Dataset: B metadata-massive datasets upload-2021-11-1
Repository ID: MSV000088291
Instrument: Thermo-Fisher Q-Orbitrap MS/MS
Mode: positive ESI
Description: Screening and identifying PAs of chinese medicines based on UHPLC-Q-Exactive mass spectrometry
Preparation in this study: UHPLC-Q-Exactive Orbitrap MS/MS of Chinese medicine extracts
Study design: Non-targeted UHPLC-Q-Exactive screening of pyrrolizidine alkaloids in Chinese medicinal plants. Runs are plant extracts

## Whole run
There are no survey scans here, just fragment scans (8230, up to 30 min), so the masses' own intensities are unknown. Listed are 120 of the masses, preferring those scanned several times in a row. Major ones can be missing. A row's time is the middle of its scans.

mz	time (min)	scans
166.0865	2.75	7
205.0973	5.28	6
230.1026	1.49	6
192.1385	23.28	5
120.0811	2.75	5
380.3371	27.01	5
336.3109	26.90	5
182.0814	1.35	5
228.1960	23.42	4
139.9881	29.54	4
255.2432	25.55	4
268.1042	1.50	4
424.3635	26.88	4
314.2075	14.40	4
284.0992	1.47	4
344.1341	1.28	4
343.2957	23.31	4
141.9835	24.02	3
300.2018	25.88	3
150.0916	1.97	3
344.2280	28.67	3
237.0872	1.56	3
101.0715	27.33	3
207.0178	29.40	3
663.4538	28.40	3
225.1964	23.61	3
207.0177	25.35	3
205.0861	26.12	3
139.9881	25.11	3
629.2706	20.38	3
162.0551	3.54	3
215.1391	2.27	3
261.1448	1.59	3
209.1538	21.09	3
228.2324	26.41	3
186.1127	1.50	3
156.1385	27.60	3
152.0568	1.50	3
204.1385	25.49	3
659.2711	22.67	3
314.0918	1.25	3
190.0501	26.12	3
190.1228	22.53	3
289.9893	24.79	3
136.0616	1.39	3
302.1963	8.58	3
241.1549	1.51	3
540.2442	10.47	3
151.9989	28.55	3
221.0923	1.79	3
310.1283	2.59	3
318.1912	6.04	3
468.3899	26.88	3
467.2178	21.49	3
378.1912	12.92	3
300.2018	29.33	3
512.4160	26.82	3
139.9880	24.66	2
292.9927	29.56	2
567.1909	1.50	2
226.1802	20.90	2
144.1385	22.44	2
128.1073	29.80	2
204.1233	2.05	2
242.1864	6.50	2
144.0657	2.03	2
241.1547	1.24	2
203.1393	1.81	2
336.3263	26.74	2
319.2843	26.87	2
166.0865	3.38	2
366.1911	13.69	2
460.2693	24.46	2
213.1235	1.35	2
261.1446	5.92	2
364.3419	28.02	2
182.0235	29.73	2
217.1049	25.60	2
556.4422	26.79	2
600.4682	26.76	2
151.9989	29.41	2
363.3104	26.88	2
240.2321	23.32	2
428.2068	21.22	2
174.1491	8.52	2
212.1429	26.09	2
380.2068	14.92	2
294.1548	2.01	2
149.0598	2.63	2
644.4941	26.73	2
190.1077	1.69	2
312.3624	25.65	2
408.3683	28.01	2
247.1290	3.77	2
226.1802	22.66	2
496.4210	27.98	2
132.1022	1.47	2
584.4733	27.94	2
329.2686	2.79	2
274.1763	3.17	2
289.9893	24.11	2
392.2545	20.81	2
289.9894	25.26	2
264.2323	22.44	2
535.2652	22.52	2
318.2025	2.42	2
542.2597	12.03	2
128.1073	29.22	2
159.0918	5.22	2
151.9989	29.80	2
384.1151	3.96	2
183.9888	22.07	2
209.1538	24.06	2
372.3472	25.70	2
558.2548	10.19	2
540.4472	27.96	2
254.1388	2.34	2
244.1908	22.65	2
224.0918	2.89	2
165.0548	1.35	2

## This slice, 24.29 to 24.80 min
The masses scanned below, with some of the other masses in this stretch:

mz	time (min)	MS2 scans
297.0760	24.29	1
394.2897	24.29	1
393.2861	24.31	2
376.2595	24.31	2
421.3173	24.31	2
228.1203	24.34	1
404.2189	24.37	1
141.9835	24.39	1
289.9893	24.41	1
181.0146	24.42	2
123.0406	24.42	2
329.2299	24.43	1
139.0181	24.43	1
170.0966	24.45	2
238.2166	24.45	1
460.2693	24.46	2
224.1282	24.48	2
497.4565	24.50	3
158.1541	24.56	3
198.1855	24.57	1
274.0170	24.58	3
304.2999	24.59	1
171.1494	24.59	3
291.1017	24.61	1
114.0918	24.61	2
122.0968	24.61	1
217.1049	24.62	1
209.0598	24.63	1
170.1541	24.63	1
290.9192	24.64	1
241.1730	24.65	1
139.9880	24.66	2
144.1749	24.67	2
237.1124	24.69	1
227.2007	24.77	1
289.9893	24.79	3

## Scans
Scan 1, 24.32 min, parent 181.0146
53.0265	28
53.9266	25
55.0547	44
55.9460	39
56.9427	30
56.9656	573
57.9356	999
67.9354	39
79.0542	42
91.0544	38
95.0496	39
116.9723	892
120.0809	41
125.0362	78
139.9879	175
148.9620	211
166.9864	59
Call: Likely inorganic or metal-containing ion.

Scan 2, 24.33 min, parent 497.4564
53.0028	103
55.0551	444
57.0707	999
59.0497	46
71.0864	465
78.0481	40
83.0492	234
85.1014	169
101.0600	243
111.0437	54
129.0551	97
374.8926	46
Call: Best ion formula, uncertain: C31H61O4+. Class: Fatty Acyls.
Assigned peaks:
- m/z 53.0028 C3HO+
- m/z 55.0551 C4H7+
- m/z 57.0707 C4H9+
- m/z 59.0497 C3H7O+
- m/z 71.0864 C5H11+
- m/z 83.0492 C5H7O+
- m/z 85.1014 C6H13+
- m/z 101.0600 C5H9O2+
- m/z 111.0437 C6H7O2+
- m/z 129.0551 C6H9O3+

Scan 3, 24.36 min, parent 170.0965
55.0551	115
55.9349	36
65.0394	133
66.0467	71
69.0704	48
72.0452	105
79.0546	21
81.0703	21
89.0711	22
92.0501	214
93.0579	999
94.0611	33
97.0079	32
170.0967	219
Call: The ion is C12H12N+. Class: Benzene and substituted derivatives.
Assigned peaks:
- m/z 55.0551 C4H7+ (loss of C8H5N)
- m/z 65.0394 C5H5+ (loss of C7H7N)
- m/z 92.0501 C6H6N+ (loss of C6H6)
- m/z 93.0579 C6H7N+•
- m/z 170.0967 C12H12N+ precursor

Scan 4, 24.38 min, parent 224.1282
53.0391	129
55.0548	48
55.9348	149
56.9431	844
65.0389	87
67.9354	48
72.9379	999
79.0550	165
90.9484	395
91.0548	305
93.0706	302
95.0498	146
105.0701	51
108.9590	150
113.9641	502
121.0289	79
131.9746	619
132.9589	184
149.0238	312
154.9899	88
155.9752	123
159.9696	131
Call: Best ion formula, uncertain: C12H18NO3+. This spectrum alone may not be enough to confirm it. Some main peaks are unassigned, so the spectrum may be mixed.

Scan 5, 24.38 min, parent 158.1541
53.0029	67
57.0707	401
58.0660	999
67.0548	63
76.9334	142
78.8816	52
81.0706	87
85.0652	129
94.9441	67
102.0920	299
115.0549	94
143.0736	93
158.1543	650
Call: Tentatively 2,2,6,6-Tetramethyl-4-piperidinol, CC1(C)CC(O)CC(C)(C)N1 (C9H19NO, [M+H]+).
Chance of each structure for C9H19NO [M+H]+:
- 0.52 2,2,6,6-Tetramethyl-4-piperidinol, CC1(C)CC(O)CC(C)(C)N1
- 0.48 something else
Assigned peaks:
- m/z 57.0707 C4H9+ (loss of C5H11NO)
- m/z 58.0660 C3H8N+ (loss of C6H12O)
- m/z 67.0548 C5H7+
- m/z 81.0706 C6H9+
- m/z 85.0652 C5H9O+ (loss of C4H11N)
- m/z 102.0920 C5H12NO+ (loss of C4H8)
- m/z 158.1543 C9H20NO+ precursor

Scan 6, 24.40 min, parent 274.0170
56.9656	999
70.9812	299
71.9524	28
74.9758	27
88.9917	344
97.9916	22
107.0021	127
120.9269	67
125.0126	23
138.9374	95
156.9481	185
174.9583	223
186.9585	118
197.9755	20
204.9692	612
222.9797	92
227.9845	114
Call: Likely inorganic or metal-containing ion.

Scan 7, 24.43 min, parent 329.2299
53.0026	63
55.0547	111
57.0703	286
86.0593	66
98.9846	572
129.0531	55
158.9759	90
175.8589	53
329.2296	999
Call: Small ions: 57.0703 C4H9+, 55.0547 C4H7+.

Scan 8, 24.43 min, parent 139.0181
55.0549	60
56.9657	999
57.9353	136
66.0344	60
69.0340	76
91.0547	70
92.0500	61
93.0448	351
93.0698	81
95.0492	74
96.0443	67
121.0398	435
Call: Small ions: 93.0448 C5H5N2+, 92.0500 C6H6N+, 66.0344 C4H4N+.

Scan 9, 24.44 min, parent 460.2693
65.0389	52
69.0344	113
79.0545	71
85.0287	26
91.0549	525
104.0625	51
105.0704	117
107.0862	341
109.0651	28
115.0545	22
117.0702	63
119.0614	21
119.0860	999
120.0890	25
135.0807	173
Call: Tentative formulas, best first: C26H38NO6+, score 0.82. Assuming C26H38NO6+: assigned ions: 135.0807 C9H11O+, 119.0860 C9H11+, 117.0702 C9H9+, 107.0862 C8H11+, 105.0704 C8H9+, 91.0549 C7H7+, 79.0545 C6H7+, 69.0344 C4H5O+, 65.0389 C5H5+. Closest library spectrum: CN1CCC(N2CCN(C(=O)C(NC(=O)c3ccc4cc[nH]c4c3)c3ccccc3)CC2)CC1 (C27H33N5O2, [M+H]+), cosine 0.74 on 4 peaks; too weak to name it.

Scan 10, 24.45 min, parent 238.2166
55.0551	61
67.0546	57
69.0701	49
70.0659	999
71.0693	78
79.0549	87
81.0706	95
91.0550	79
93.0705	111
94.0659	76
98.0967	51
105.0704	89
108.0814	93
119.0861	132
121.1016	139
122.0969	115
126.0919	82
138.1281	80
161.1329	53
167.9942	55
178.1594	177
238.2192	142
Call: C15H28NO+; most likely C15H27NO as [M+H]+. No structure assigned.
Assigned peaks:
- m/z 55.0551 C4H7+ (loss of C11H21NO)
- m/z 67.0546 C5H7+ (loss of C10H21NO)
- m/z 69.0701 C5H9+ (loss of C10H19NO)
- m/z 70.0659 C4H8N+ (loss of C11H20O)
- m/z 79.0549 C6H7+ (loss of C9H21NO)
- m/z 81.0706 C6H9+ (loss of C9H19NO)
- m/z 91.0550 C7H7+
- m/z 93.0705 C7H9+ (loss of C8H19NO)
- m/z 94.0659 C6H8N+ (loss of C9H20O)
- m/z 98.0967 C6H12N+ (loss of C9H16O)
- m/z 105.0704 C8H9+
- m/z 108.0814 C7H10N+ (loss of C8H18O)
- m/z 119.0861 C9H11+
- m/z 121.1016 C9H13+ (loss of C6H15NO)
- m/z 122.0969 C8H12N+ (loss of C7H16O)
- m/z 126.0919 C7H12NO+ (loss of C8H16)
- m/z 138.1281 C9H16N+ (loss of C6H12O)
- m/z 161.1329 C12H17+
- m/z 178.1594 C12H20N+ (loss of C3H8O)
- m/z 238.2192 C15H28NO+ precursor

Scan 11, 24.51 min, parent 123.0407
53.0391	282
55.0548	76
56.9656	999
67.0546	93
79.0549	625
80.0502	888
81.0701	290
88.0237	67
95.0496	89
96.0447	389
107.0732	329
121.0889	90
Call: Small ions: 67.0546 C5H7+, 55.0548 C4H7+, 53.0391 C4H5+.

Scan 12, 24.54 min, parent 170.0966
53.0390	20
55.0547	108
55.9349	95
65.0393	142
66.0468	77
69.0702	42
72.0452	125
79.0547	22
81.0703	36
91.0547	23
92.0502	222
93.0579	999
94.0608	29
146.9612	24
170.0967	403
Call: The ion is C12H12N+. Class: Benzene and substituted derivatives.
Assigned peaks:
- m/z 55.0547 C4H7+ (loss of C8H5N)
- m/z 65.0393 C5H5+ (loss of C7H7N)
- m/z 92.0502 C6H6N+ (loss of C6H6)
- m/z 93.0579 C6H7N+•
- m/z 170.0967 C12H12N+ precursor

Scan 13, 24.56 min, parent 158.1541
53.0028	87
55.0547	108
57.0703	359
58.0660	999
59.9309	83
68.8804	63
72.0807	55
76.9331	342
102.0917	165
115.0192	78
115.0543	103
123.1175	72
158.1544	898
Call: C9H20NO+; most likely C9H19NO as [M+H]+. No structure assigned.
Chance of each structure for C9H19NO [M+H]+:
- 0.62 2,2,6,6-Tetramethyl-4-piperidinol, CC1(C)CC(O)CC(C)(C)N1
- 0.38 something else
Assigned peaks:
- m/z 55.0547 C4H7+ (loss of C5H13NO)
- m/z 57.0703 C4H9+ (loss of C5H11NO)
- m/z 58.0660 C3H8N+ (loss of C6H12O)
- m/z 72.0807 C4H10N+ (loss of C5H10O)
- m/z 102.0917 C5H12NO+ (loss of C4H8)
- m/z 123.1175 C9H15+ (loss of H2O + NH3)
- m/z 158.1544 C9H20NO+ precursor

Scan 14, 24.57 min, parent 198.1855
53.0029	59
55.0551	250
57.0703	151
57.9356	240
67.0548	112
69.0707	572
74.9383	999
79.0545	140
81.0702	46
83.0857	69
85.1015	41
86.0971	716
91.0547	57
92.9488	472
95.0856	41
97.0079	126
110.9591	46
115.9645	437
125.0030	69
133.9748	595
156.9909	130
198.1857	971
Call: Best ion formula, uncertain: C12H24NO+. Some main peaks are unassigned, so the spectrum may be mixed.

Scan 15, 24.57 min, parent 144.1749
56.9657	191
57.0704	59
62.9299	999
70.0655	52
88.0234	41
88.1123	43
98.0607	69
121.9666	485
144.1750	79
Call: Best ion formula, uncertain: C9H22N+. This spectrum alone may not be enough to confirm it. Some main peaks are unassigned, so the spectrum may be mixed.

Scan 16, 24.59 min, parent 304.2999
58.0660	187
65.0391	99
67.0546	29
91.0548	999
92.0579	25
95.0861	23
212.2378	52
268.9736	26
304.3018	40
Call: Benzododecinium, CCCCCCCCCCCC[N+](C)(C)Cc1ccccc1 or a close isomer (C21H38N, [M]+). Class: Benzene and substituted derivatives.
Chance of each structure for C21H38N [M]+:
- 0.48 Benzododecinium, CCCCCCCCCCCC[N+](C)(C)Cc1ccccc1
- 0.52 something else
Assigned peaks:
- m/z 58.0660 C3H8N+
- m/z 65.0391 C5H5+
- m/z 91.0548 C7H7+
- m/z 212.2378 C14H30N+ (loss of C7H8)
- m/z 304.3018 C21H38N+ precursor

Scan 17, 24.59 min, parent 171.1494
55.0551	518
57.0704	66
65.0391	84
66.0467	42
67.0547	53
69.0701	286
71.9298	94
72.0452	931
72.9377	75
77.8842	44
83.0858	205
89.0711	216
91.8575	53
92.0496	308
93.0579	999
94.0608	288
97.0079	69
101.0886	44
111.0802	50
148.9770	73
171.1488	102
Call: C9H19N2O+; most likely C9H18N2O as [M+H]+. No structure assigned.
Chance of each structure for C9H18N2O [M+H]+:
- 0.47 3-Cyclohexyl-1,1-dimethylurea, CN(C)C(=O)NC1CCCCC1
- 0.53 something else
Assigned peaks:
- m/z 55.0551 C4H7+ (loss of C5H12N2O)
- m/z 57.0704 C4H9+ (loss of C5H10N2O)
- m/z 65.0391 C5H5+
- m/z 67.0547 C5H7+ (loss of C4H12N2O)
- m/z 69.0701 C5H9+ (loss of C4H10N2O)
- m/z 72.0452 C3H6NO+ (loss of C6H13N)
- m/z 83.0858 C6H11+ (loss of C3H8N2O)
- m/z 89.0711 C3H9N2O+ (loss of C6H10)
- m/z 92.0496 C6H6N+
- m/z 93.0579 C6H7N+•
- m/z 111.0802 C7H11O+ (loss of C2H8N2)
- m/z 171.1488 C9H19N2O+ precursor

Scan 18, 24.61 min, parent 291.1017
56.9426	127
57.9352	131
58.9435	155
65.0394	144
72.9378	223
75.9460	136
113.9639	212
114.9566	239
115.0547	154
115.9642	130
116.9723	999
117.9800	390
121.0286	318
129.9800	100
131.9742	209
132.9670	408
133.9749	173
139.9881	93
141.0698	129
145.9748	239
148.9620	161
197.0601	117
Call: Small ions: 141.0698 C11H9+, 115.0547 C9H7+.

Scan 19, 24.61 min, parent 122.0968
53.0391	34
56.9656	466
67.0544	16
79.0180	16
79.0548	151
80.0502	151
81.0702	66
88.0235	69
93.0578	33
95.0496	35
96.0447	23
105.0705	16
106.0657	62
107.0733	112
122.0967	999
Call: The ion is C8H12N+. Class: Pyridines and derivatives.
Assigned peaks:
- m/z 53.0391 C4H5+ (loss of C4H7N)
- m/z 79.0548 C6H7+ (loss of C2H5N)
- m/z 80.0502 C5H6N+ (loss of C3H6)
- m/z 81.0702 C6H9+ (loss of C2H3N)
- m/z 106.0657 C7H8N+ (loss of CH4)
- m/z 107.0733 C7H9N+•
- m/z 122.0967 C8H12N+ precursor

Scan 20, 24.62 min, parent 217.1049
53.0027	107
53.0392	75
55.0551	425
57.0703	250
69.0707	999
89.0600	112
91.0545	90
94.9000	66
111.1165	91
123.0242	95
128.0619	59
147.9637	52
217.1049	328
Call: Small ions: 91.0545 C7H7+, 89.0600 C4H9O2+, 57.0703 C4H9+, 53.0392 C4H5+.

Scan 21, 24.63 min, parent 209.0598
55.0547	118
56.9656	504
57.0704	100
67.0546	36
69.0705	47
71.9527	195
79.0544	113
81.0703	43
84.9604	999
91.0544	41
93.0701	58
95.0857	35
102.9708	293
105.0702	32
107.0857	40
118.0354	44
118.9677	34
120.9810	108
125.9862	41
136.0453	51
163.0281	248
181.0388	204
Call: Probably not a sample metabolite as such: calcium adduct ion, CaC8H13N2O2+.

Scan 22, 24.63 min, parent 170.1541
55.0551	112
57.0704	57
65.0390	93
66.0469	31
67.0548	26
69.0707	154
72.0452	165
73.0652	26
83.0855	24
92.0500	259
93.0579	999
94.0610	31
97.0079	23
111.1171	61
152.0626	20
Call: The ion is C10H20NO+.

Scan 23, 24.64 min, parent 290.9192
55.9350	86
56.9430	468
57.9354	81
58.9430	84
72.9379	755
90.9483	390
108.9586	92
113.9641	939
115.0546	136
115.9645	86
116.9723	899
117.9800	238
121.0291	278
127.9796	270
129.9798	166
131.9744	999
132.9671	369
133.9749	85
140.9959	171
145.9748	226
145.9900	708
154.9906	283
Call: Likely inorganic or metal-containing ion.

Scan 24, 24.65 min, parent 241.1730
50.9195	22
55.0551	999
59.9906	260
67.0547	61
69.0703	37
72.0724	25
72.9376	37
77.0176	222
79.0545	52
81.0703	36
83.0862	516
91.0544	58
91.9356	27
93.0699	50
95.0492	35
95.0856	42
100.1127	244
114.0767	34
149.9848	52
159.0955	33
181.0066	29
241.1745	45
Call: [M+H]+ of C13H24N2S, probably N,N'-Dicyclohexylthiourea, S=C(NC1CCCCC1)NC1CCCCC1. Class: Thioureas.
Chance of each structure for C13H24N2S [M+H]+:
- 0.87 N,N'-Dicyclohexylthiourea, S=C(NC1CCCCC1)NC1CCCCC1
- 0.13 something else
Assigned peaks:
- m/z 55.0551 C4H7+ (loss of C9H18N2S)
- m/z 59.9906 CH2NS+ (loss of C12H23N)
- m/z 67.0547 C5H7+ (loss of C8H18N2S)
- m/z 79.0545 C6H7+ (loss of C7H18N2S)
- m/z 83.0862 C6H11+ (piece *C1CCCCC1)
- m/z 91.0544 C7H7+
- m/z 93.0699 C7H9+ (loss of C6H16N2S)
- m/z 95.0856 C7H11+ (loss of C6H14N2S)
- m/z 100.1127 C6H14N+ (piece *NC1CCCCC1)
- m/z 241.1745 C13H25N2S+ precursor

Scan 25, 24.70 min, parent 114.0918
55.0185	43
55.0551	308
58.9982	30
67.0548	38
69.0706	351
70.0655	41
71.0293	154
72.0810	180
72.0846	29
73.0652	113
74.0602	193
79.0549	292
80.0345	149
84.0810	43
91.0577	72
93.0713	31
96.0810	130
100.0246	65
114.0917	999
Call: The ion is C6H12NO+.
Assigned peaks:
- m/z 55.0185 C3H3O+ (loss of C3H9N)
- m/z 55.0551 C4H7+ (loss of C2H5NO)
- m/z 67.0548 C5H7+ (loss of CH5NO)
- m/z 69.0706 C5H9+ (loss of CH3NO)
- m/z 70.0655 C4H8N+ (loss of C2H4O)
- m/z 72.0810 C4H10N+ (loss of C2H2O)
- m/z 73.0652 C4H9O+ (loss of C2H3N)
- m/z 74.0602 C3H8NO+ (loss of C3H4)
- m/z 79.0549 C6H7+ (loss of H2O + NH3)
- m/z 84.0810 C5H10N+ (loss of CH2O)
- m/z 96.0810 C6H10N+ (loss of H2O)
- m/z 114.0917 C6H12NO+ precursor

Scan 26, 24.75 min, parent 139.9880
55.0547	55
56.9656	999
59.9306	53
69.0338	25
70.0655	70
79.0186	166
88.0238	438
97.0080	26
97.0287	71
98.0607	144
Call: Unknown.

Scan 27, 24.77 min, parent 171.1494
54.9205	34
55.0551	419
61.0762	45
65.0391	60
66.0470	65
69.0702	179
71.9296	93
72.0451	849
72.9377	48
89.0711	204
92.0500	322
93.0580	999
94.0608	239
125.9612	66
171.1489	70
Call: C9H19N2O+; most likely C9H18N2O as [M+H]+. No structure assigned.
Chance of each structure for C9H18N2O [M+H]+:
- 0.47 3-Cyclohexyl-1,1-dimethylurea, CN(C)C(=O)NC1CCCCC1
- 0.53 something else
Assigned peaks:
- m/z 55.0551 C4H7+ (loss of C5H12N2O)
- m/z 61.0762 C2H9N2+ (loss of C7H10O)
- m/z 65.0391 C5H5+
- m/z 69.0702 C5H9+ (loss of C4H10N2O)
- m/z 72.0451 C3H6NO+ (loss of C6H13N)
- m/z 89.0711 C3H9N2O+ (loss of C6H10)
- m/z 92.0500 C6H6N+
- m/z 93.0580 C6H7N+•
- m/z 171.1489 C9H19N2O+ precursor

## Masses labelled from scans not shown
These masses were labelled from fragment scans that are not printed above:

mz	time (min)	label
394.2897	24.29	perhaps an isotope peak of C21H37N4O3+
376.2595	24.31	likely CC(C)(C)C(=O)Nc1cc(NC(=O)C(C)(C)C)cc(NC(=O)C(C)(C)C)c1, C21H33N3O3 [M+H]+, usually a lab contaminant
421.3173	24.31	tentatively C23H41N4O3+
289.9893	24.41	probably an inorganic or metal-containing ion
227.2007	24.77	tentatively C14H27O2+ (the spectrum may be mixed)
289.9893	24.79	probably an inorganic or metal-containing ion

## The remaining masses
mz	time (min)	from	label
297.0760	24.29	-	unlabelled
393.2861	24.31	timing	probably [M+NH4]+ of the molecule that gives 376.2595 (C21H33N3O3), usually a lab contaminant
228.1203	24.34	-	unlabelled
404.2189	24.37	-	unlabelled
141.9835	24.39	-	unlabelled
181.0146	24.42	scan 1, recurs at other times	probably an inorganic or metal-containing ion (perhaps background, or a peak's tail)
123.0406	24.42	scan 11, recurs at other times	unlabelled (perhaps background, or a peak's tail)
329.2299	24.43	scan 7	unlabelled
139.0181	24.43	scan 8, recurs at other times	unlabelled (perhaps background, or a peak's tail)
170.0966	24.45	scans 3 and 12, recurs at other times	C12H12N+ (perhaps background, or a peak's tail)
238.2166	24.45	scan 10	probably C15H27NO [M+H]+
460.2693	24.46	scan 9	unlabelled
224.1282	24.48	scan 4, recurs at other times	tentatively C12H18NO3+ (the spectrum may be mixed) (perhaps background, or a peak's tail)
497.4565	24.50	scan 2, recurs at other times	tentatively C31H61O4+ (perhaps background, or a peak's tail)
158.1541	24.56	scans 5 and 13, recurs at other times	tentatively 2,2,6,6-Tetramethyl-4-piperidinol, C9H19NO [M+H]+, usually a lab contaminant (perhaps background, or a peak's tail)
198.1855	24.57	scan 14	tentatively C12H24NO+ (the spectrum may be mixed)
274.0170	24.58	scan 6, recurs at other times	probably an inorganic or metal-containing ion (perhaps background, or a peak's tail)
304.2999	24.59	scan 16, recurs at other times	Benzododecinium or an isomer, C21H38N [M]+, usually a lab contaminant (perhaps background, or a peak's tail)
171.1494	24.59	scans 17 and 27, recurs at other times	probably C9H18N2O [M+H]+ (perhaps background, or a peak's tail)
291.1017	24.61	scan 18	unlabelled
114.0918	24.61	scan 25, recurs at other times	C6H12NO+ (perhaps background, or a peak's tail)
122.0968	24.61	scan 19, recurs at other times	C8H12N+ (perhaps background, or a peak's tail)
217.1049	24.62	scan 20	unlabelled
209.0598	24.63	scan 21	probably a calcium adduct ion
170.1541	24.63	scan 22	probably C10H20NO+
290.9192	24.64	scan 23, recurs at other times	probably an inorganic or metal-containing ion (perhaps background, or a peak's tail)
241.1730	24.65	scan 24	likely N,N'-Dicyclohexylthiourea, C13H24N2S [M+H]+, usually a lab contaminant
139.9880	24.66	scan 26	unlabelled
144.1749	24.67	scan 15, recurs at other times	tentatively C9H22N+ (the spectrum may be mixed) (perhaps background, or a peak's tail)
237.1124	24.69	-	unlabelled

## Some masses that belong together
- At 24.31 min, 2 masses probably come from one molecule, likely CC(C)(C)C(=O)Nc1cc(NC(=O)C(C)(C)C)cc(NC(=O)C(C)(C)C)c1 (C21H33N3O3), usually a lab contaminant: 376.2595 [M+H]+ and 393.2861 [M+NH4]+.